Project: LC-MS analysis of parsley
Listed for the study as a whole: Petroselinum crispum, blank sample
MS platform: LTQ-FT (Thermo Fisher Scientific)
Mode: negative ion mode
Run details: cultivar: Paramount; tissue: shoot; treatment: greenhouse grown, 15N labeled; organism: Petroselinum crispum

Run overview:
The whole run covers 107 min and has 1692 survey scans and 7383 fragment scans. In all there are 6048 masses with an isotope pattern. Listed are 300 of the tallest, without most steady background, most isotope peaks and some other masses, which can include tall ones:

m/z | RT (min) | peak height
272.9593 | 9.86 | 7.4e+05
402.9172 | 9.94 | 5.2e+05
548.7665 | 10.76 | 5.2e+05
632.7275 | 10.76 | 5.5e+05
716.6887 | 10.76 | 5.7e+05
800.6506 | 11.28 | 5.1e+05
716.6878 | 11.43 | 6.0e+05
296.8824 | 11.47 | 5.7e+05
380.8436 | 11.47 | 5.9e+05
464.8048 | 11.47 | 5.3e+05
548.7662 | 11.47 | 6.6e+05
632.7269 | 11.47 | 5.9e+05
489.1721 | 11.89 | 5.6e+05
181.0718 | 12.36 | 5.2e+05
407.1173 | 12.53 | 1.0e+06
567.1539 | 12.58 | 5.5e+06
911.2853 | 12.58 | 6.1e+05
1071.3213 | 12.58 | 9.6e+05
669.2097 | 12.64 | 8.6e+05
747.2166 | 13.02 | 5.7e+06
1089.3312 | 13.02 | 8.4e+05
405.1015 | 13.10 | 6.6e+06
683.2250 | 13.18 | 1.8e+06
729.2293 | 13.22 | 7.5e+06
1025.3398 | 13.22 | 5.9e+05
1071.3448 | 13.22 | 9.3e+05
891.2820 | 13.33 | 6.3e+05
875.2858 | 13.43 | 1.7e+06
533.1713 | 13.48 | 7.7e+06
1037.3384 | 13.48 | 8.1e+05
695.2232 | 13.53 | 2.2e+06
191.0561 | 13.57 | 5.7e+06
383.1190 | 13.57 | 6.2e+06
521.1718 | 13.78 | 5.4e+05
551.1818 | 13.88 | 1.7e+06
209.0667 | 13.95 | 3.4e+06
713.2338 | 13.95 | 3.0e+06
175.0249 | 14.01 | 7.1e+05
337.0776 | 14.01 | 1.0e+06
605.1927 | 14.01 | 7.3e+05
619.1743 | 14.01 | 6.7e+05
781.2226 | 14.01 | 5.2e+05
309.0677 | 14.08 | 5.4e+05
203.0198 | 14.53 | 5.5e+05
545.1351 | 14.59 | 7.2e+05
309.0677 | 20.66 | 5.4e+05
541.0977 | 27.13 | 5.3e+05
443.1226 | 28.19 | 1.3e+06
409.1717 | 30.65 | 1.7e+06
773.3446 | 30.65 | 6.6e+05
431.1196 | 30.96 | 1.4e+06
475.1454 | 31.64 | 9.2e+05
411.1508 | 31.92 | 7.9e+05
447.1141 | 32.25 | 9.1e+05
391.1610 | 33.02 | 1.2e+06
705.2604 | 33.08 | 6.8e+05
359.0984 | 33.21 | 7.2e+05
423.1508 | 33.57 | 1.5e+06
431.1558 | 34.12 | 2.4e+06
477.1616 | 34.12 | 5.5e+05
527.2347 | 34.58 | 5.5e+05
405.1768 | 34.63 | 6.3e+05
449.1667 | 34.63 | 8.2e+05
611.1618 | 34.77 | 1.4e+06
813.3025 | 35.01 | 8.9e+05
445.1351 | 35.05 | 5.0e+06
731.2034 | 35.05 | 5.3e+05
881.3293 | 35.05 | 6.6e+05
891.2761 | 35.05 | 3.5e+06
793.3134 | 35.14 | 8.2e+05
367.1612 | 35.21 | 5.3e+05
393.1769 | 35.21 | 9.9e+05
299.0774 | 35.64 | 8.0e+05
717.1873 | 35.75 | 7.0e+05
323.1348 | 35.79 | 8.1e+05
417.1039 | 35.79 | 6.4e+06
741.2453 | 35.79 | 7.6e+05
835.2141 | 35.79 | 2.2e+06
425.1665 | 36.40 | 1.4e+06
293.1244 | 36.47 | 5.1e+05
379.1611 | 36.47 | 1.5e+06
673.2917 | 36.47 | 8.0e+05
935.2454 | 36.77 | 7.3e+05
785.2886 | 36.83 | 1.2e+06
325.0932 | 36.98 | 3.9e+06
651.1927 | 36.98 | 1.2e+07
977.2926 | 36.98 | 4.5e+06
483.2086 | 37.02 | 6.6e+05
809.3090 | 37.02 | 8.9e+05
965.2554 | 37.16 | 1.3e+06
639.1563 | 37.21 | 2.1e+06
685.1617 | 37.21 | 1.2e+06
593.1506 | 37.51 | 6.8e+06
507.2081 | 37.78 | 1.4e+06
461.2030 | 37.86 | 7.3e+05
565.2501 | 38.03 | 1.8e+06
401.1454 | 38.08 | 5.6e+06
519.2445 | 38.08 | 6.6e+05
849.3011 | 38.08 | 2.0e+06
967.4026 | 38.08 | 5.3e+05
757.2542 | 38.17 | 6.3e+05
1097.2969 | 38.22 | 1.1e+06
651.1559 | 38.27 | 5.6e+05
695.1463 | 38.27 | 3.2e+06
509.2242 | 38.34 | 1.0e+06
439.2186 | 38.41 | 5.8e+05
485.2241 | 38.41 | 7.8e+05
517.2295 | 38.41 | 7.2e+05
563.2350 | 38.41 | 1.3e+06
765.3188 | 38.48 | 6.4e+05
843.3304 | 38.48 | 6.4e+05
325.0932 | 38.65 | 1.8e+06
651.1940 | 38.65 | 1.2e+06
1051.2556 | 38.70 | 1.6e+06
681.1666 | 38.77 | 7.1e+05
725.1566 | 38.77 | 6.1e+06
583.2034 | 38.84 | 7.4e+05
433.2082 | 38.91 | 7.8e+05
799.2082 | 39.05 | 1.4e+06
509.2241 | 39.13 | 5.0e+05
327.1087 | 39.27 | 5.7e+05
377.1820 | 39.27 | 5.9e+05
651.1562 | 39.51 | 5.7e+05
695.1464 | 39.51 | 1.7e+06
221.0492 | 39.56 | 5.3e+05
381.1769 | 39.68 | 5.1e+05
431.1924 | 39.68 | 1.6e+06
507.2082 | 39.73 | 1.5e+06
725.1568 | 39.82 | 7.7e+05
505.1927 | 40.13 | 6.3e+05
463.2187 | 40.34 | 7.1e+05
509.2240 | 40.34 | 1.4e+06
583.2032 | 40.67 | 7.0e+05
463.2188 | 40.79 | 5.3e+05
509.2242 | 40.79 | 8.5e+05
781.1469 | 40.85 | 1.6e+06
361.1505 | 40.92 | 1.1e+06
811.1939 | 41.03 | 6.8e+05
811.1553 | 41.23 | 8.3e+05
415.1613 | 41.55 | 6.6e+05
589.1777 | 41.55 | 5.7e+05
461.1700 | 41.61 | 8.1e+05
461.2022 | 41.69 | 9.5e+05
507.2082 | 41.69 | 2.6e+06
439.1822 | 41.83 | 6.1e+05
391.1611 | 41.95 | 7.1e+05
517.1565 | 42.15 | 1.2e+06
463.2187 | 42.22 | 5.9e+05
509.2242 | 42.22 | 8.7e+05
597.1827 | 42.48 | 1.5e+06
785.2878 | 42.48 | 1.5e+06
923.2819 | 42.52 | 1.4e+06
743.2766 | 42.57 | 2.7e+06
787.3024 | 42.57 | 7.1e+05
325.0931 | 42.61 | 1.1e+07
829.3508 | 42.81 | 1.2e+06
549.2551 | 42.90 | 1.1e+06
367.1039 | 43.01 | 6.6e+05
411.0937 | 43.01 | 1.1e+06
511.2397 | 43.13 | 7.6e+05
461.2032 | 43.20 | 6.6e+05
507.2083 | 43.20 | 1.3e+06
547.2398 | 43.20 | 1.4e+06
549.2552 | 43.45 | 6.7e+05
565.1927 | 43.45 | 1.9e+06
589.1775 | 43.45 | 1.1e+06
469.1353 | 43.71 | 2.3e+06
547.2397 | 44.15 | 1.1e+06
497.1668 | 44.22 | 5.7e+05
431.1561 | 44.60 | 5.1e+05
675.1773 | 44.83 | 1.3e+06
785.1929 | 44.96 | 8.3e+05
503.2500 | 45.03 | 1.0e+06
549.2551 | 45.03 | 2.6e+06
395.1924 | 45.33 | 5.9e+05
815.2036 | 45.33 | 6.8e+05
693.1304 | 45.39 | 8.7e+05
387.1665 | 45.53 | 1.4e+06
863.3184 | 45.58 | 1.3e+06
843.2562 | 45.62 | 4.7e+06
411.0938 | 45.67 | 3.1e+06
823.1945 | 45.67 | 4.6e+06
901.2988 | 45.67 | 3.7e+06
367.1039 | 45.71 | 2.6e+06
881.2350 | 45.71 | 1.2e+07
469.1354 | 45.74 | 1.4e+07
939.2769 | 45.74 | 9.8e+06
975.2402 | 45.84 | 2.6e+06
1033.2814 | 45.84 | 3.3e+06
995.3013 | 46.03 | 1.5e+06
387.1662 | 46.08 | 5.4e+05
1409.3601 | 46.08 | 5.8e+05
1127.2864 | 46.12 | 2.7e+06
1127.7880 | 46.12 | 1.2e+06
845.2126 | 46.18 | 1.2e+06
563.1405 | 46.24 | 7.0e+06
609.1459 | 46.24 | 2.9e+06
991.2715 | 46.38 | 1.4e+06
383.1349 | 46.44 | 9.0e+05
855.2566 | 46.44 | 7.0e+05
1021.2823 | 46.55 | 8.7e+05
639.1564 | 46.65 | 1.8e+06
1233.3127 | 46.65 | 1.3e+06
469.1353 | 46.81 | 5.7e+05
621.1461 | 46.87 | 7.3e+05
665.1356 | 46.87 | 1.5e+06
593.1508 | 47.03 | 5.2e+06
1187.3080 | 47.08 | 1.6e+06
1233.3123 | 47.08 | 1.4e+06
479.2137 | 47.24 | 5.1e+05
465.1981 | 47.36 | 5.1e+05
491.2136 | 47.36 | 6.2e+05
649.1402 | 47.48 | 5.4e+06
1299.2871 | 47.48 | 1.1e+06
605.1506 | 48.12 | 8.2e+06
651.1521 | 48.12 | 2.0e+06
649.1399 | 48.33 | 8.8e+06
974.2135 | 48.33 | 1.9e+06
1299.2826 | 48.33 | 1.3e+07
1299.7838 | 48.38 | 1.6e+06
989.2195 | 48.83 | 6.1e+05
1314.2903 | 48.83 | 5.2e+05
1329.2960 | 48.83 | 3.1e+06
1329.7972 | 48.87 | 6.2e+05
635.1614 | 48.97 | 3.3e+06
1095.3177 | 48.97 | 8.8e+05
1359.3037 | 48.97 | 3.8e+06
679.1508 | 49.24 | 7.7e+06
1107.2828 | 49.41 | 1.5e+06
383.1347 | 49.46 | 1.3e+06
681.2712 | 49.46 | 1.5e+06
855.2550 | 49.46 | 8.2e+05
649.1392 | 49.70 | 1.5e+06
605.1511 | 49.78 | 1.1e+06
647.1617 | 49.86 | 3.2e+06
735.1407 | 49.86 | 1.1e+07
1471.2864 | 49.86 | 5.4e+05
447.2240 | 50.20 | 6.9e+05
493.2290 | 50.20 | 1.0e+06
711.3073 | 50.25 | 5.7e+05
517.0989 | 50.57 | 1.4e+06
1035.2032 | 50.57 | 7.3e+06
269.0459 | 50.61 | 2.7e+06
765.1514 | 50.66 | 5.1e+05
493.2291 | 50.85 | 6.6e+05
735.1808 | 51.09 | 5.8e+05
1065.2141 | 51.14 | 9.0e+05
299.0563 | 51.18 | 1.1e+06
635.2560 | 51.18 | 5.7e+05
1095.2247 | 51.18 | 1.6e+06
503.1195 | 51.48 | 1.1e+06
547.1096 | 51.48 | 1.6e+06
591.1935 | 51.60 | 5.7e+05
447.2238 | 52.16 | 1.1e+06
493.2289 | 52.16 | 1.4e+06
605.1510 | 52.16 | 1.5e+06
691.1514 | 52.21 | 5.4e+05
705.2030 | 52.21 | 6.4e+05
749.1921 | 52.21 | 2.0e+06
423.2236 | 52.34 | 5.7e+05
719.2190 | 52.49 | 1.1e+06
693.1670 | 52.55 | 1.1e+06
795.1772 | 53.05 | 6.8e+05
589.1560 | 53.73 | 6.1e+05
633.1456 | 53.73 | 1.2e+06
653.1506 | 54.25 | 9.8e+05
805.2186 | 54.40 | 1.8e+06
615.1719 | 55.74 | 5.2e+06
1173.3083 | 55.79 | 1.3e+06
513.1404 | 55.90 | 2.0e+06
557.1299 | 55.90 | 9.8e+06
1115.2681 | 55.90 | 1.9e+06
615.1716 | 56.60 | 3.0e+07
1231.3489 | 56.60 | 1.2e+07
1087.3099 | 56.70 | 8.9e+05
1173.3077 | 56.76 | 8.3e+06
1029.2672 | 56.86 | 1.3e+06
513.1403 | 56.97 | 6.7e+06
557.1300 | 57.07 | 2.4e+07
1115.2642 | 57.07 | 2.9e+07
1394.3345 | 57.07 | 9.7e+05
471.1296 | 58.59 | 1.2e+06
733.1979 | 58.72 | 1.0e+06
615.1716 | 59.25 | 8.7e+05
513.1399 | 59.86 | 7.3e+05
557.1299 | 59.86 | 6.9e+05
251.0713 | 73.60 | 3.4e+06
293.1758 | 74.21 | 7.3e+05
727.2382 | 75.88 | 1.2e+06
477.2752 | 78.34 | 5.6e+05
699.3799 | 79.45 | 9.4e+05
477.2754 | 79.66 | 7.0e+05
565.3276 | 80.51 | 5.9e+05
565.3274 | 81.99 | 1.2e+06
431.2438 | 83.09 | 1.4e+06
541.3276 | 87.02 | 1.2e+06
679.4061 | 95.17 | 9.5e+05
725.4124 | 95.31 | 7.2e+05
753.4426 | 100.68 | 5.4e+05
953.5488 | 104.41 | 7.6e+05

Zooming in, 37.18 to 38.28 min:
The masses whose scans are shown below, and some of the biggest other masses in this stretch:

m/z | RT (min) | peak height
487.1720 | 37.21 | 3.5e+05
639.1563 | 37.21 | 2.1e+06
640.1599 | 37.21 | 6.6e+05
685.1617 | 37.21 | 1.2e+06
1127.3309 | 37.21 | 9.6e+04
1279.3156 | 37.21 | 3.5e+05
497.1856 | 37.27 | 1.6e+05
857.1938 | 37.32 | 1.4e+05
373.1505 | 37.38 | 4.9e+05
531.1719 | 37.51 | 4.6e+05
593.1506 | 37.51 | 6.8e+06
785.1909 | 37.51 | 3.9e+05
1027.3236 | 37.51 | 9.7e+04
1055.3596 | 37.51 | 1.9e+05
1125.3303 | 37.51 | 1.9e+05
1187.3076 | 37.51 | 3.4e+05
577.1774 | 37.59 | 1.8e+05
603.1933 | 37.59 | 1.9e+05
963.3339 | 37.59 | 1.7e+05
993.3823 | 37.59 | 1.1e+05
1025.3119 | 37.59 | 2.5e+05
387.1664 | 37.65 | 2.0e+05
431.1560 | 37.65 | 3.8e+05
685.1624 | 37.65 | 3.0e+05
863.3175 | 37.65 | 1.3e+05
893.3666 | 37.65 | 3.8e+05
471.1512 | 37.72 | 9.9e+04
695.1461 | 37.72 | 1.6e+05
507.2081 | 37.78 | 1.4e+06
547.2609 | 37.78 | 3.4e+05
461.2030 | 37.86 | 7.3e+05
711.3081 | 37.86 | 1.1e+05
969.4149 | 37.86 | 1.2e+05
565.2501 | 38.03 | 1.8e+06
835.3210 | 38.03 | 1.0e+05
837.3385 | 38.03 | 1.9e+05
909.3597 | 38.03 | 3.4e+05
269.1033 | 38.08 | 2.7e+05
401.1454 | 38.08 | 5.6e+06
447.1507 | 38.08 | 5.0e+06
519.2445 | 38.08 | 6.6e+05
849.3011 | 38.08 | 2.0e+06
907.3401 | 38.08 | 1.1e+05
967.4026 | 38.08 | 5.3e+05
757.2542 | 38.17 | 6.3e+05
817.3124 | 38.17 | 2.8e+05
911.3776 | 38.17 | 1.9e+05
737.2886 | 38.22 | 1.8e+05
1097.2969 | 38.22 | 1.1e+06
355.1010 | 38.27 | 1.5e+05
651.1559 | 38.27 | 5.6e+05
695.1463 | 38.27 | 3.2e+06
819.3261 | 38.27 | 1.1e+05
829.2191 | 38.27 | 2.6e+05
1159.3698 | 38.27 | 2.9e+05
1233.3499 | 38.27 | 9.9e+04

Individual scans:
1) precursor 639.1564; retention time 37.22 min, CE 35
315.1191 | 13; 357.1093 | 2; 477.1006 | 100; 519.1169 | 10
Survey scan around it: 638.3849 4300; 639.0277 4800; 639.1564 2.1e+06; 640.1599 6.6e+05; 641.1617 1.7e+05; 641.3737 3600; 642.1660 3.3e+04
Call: Best ion formula, uncertain: C28H31O17-. Another ion of the same compound would help confirm this.

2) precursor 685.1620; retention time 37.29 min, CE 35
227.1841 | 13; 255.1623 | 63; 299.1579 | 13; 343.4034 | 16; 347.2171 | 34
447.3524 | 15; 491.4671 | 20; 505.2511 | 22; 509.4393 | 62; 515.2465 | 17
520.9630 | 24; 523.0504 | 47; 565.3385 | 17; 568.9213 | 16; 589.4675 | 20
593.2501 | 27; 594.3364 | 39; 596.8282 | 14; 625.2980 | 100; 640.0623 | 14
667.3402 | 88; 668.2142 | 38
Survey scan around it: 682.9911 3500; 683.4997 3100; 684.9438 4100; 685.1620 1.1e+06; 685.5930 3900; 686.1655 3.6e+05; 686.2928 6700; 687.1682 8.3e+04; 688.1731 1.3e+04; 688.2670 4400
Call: Appears at about the same time as scan 1, and the two masses fit one molecule, C28H32O17, as [M-H]- there and [M+HCOO]- here. That would make the ion C29H33O19-.

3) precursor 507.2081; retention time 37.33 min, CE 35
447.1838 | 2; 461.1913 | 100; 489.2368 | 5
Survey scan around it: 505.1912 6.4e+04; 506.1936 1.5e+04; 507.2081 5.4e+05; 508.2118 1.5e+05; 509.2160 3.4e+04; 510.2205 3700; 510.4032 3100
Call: Ion formula C22H35O13-; adduct and structure open. This scan alone may not settle the call. Much of the strong signal is not assigned to this ion.

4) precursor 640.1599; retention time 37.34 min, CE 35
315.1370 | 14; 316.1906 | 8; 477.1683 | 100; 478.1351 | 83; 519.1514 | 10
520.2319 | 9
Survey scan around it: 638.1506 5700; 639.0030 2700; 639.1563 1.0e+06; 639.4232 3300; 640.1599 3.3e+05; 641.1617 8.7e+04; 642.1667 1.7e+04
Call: Best ion formula, uncertain: C28H31O17-. The selected precursor is its M+1 isotope peak.

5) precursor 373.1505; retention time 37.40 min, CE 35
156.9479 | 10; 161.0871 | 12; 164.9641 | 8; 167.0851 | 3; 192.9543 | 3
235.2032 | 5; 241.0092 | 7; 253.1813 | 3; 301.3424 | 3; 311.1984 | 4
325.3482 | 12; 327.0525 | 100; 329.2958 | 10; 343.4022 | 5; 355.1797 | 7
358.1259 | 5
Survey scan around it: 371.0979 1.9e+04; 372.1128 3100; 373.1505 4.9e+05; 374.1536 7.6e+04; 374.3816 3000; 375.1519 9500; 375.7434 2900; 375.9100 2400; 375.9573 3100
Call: Best ion formula, uncertain: C17H25O9-. This scan alone may not settle the call. Much of the strong signal is not assigned to this ion.

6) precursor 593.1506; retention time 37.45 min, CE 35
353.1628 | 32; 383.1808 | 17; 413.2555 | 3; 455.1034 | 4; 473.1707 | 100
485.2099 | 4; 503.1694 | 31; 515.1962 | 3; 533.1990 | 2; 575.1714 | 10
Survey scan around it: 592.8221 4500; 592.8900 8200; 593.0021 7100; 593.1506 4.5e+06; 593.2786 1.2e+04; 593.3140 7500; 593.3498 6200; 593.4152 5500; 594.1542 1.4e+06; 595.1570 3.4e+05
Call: Ion formula C27H29O15-; adduct and structure open. This scan alone may not settle the call.

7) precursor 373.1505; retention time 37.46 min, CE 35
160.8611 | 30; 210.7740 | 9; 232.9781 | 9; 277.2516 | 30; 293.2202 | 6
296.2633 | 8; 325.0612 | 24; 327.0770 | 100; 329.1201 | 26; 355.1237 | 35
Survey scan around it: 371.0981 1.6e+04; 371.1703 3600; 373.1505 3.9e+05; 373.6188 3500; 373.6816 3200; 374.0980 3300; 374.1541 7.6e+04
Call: Best ion formula, uncertain: C17H25O9-. This scan alone may not settle the call. Much of the strong signal is not assigned to this ion.

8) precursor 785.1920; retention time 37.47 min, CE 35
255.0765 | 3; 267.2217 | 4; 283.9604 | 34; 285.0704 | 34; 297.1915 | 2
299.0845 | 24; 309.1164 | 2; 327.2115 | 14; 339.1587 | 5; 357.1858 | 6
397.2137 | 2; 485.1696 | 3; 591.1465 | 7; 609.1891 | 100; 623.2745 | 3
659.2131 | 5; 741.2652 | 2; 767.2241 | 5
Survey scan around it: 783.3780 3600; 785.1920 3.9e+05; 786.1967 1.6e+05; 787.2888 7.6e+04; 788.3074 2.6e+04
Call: Best ion formula, uncertain: C37H37O19-. This scan alone may not settle the call. Much of the strong signal is not assigned to this ion.

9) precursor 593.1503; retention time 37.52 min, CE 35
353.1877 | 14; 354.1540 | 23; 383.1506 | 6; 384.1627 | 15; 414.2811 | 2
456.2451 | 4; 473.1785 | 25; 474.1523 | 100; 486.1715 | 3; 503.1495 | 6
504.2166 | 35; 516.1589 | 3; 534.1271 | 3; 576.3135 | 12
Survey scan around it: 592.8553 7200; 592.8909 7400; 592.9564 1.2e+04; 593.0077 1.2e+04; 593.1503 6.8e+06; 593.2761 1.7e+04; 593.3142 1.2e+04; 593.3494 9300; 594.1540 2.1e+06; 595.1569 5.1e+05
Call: Ion formula C27H29O15-; adduct and structure open. This scan alone may not settle the call.

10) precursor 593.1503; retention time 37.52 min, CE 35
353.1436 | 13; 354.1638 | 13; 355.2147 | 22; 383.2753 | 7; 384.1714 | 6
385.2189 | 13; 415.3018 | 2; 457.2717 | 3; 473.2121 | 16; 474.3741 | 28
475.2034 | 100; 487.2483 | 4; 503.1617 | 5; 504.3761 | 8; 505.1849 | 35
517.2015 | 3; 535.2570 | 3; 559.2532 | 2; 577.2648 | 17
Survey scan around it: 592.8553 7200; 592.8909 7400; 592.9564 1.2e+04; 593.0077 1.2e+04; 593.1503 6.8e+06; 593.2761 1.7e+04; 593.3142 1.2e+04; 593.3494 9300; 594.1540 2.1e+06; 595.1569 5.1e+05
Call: Ion formula C27H29O15-; adduct and structure open. This scan alone may not settle the call. Much of the strong signal is not assigned to this ion.

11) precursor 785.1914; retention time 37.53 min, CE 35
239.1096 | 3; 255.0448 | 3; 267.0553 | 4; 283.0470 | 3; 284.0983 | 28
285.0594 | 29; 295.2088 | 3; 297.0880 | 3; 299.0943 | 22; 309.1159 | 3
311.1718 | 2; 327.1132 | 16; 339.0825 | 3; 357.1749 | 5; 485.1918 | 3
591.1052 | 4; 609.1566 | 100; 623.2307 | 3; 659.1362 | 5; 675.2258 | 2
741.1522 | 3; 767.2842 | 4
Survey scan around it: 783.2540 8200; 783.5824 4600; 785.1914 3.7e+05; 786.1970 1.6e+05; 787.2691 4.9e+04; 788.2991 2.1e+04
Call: Best ion formula, uncertain: C37H37O19-. This scan alone may not settle the call.

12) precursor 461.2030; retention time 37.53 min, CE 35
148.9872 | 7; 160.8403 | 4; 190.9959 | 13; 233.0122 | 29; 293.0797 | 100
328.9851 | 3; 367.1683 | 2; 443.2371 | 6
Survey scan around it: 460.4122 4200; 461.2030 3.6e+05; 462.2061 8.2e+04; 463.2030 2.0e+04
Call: Ion formula C21H33O11-; adduct and structure open. This scan alone may not settle the call. Much of the strong signal is not assigned to this ion.

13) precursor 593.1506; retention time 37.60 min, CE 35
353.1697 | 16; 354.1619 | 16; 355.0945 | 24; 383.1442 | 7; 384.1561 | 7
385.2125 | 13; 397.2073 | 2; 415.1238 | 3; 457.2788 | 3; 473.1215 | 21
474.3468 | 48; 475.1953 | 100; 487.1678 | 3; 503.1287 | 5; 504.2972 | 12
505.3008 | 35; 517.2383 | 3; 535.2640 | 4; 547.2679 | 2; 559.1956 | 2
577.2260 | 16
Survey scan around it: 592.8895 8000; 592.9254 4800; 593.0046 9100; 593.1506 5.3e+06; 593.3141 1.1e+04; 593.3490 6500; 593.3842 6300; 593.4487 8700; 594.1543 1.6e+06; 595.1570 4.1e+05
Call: Best ion formula, uncertain: C27H29O15-. This scan alone may not settle the call. Much of the strong signal is not assigned to this ion.

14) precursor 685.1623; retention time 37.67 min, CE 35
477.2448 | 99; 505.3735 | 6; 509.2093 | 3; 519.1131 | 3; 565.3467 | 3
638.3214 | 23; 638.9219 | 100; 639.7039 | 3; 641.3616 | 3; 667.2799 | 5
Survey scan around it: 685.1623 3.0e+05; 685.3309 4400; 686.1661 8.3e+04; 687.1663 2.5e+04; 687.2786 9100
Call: Best ion formula, uncertain: C29H33O19-. This scan alone may not settle the call. Much of the strong signal is not assigned to this ion.

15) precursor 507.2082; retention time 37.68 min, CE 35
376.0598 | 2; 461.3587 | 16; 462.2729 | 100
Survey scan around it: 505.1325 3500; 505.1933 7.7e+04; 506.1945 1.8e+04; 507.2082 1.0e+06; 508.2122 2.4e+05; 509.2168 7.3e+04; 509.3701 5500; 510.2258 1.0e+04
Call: Best ion formula, uncertain: C22H35O13-. Much of the strong signal is not assigned to this ion.

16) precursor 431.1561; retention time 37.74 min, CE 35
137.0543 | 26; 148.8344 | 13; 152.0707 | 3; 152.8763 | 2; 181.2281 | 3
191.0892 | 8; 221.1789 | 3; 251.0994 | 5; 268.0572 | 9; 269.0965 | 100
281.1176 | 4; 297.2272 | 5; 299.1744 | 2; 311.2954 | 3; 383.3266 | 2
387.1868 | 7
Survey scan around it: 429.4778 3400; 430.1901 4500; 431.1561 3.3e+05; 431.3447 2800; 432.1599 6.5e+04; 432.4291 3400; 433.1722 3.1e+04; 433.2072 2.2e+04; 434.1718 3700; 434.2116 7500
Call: Best ion formula, uncertain: C19H27O11-. Much of the strong signal is not assigned to this ion.

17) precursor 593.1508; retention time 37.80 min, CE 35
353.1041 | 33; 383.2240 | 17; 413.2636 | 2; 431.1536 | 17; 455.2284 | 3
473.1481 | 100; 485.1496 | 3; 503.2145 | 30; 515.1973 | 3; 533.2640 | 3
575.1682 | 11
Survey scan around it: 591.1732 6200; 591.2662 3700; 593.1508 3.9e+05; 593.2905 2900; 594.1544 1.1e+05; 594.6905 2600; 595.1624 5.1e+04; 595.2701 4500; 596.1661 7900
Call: Best ion formula, uncertain: C27H29O15-.

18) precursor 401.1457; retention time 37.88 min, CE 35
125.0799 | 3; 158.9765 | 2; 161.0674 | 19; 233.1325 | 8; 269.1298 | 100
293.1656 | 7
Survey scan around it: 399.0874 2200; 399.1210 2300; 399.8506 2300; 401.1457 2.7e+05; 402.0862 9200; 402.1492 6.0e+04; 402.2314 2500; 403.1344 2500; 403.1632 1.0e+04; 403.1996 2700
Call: Ion formula C18H25O10-; adduct and structure open. This scan alone may not settle the call. Much of the strong signal is not assigned to this ion.

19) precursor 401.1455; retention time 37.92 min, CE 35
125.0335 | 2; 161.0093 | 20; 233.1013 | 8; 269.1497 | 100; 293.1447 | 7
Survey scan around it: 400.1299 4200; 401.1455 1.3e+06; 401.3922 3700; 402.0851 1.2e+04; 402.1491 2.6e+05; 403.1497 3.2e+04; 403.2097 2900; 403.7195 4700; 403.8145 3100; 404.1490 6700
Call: Ion formula C18H25O10-; adduct and structure open. This scan alone may not settle the call. Much of the strong signal is not assigned to this ion.

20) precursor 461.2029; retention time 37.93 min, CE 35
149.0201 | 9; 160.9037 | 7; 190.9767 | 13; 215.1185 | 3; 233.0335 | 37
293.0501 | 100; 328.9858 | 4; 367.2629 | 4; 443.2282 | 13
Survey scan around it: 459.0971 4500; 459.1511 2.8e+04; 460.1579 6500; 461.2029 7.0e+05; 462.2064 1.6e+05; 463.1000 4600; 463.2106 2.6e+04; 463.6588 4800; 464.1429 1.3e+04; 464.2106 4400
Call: Best ion formula, uncertain: C21H33O11-. Another ion of the same compound would help confirm this.

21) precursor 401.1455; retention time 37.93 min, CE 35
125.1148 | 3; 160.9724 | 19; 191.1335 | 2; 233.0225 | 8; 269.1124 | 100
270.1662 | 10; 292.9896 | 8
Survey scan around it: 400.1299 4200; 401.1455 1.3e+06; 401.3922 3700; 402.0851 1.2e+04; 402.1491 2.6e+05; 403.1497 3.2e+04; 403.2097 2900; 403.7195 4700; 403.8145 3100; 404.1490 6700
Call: Ion formula C18H25O10-; adduct and structure open. This scan alone may not settle the call. Much of the strong signal is not assigned to this ion.

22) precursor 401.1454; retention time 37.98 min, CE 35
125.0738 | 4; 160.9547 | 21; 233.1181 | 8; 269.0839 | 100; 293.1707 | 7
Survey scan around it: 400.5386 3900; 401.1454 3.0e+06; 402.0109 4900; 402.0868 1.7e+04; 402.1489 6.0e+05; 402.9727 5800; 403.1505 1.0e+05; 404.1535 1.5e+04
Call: Ion formula C18H25O10-; adduct and structure open. This scan alone may not settle the call.

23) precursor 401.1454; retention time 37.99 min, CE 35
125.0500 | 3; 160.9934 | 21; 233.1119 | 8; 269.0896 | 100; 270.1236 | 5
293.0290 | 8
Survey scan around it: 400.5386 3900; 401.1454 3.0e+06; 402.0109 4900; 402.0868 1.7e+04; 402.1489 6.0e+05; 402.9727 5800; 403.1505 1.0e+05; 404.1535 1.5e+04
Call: Ion formula C18H25O10-; adduct and structure open. This scan alone may not settle the call.

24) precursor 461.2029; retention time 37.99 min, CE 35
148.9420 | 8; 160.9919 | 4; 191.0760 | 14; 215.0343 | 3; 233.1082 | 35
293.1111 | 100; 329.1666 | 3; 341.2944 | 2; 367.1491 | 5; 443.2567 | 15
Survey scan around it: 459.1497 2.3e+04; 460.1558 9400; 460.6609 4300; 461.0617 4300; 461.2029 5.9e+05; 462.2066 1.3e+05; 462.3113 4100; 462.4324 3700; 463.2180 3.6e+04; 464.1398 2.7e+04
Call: Best ion formula, uncertain: C21H33O11-. Another ion of the same compound would help confirm this.

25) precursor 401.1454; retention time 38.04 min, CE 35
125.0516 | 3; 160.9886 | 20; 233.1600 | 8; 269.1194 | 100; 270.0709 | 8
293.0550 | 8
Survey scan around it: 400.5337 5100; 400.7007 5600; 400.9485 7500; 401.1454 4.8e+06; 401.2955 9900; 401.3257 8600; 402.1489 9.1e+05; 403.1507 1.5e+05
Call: Ion formula C18H25O10-; adduct and structure open. This scan alone may not settle the call. (p = 0.94).
Peak assignments:
- 269.1194 C17H17O3-

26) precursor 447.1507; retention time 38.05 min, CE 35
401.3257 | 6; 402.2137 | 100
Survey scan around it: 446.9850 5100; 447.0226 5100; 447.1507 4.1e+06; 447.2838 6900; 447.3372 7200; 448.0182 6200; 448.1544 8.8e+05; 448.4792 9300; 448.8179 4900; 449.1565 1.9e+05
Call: Ion formula C19H27O12-; adduct and structure open. Another ion of the same compound would help confirm this. Much of the strong signal is not assigned to this ion.

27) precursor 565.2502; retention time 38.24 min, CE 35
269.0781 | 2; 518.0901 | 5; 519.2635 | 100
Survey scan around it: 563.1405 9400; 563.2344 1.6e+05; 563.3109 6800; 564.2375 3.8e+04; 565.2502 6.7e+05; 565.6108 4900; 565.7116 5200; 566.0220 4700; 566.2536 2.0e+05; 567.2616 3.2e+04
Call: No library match. Candidate ion formulas, none certain: C33H36F3N2OS- 0.51.

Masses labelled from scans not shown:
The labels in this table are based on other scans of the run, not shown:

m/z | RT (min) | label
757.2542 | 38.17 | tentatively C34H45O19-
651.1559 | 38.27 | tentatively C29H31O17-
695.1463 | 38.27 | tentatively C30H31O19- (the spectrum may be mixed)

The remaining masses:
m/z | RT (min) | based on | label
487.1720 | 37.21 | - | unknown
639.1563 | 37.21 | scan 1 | tentatively C28H31O17-, which with 685.1617 and 1279.3156 fits [M-H]- of C28H32O17
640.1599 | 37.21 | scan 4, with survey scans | probably an isotope peak of 639.1563
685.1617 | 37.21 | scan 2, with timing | probably [M+HCOO]- of the molecule that gives 639.1563 (tentatively C28H32O17)
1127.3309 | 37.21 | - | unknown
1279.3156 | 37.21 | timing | probably [2M-H]- of the molecule that gives 639.1563 (tentatively C28H32O17)
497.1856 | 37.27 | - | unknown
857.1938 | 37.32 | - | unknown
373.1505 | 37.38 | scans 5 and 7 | tentatively C17H25O9- (the spectrum may be mixed)
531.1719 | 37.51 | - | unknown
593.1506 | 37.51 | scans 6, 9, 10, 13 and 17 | probably C27H29O15-
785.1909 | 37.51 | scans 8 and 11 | tentatively C37H37O19- (the spectrum may be mixed)
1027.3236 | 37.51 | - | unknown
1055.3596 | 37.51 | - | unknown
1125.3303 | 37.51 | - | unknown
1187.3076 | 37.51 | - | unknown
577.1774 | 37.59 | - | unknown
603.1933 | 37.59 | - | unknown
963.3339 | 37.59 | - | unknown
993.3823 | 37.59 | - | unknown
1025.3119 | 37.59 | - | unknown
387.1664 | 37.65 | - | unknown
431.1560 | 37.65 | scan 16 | tentatively C19H27O11- (the spectrum may be mixed)
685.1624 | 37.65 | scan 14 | tentatively C29H33O19- (the spectrum may be mixed)
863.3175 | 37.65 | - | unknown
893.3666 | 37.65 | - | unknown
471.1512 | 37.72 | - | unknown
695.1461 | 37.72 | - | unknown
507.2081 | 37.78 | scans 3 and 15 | probably C22H35O13- (the spectrum may be mixed)
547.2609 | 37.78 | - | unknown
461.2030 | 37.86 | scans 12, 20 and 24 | probably C21H33O11- (the spectrum may be mixed)
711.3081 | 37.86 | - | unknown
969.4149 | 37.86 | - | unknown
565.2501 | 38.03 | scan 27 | unknown
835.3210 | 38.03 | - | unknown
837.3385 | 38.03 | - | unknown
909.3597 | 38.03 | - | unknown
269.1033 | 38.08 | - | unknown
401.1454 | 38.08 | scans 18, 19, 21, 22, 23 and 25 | probably C18H25O10- (the spectrum may be mixed)
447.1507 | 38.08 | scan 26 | probably C19H27O12- (the spectrum may be mixed)
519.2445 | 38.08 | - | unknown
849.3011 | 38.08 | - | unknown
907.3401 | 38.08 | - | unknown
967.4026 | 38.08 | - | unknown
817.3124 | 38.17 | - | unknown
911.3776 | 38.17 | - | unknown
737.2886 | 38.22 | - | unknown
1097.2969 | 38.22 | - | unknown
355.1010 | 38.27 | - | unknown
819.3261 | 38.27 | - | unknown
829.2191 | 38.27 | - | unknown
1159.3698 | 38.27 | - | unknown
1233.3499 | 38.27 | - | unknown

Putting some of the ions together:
- At 37.21 min, 3 masses probably come from one molecule, C28H32O17: 639.1563 [M-H]-, 685.1617 [M+HCOO]- and 1279.3156 [2M-H]-.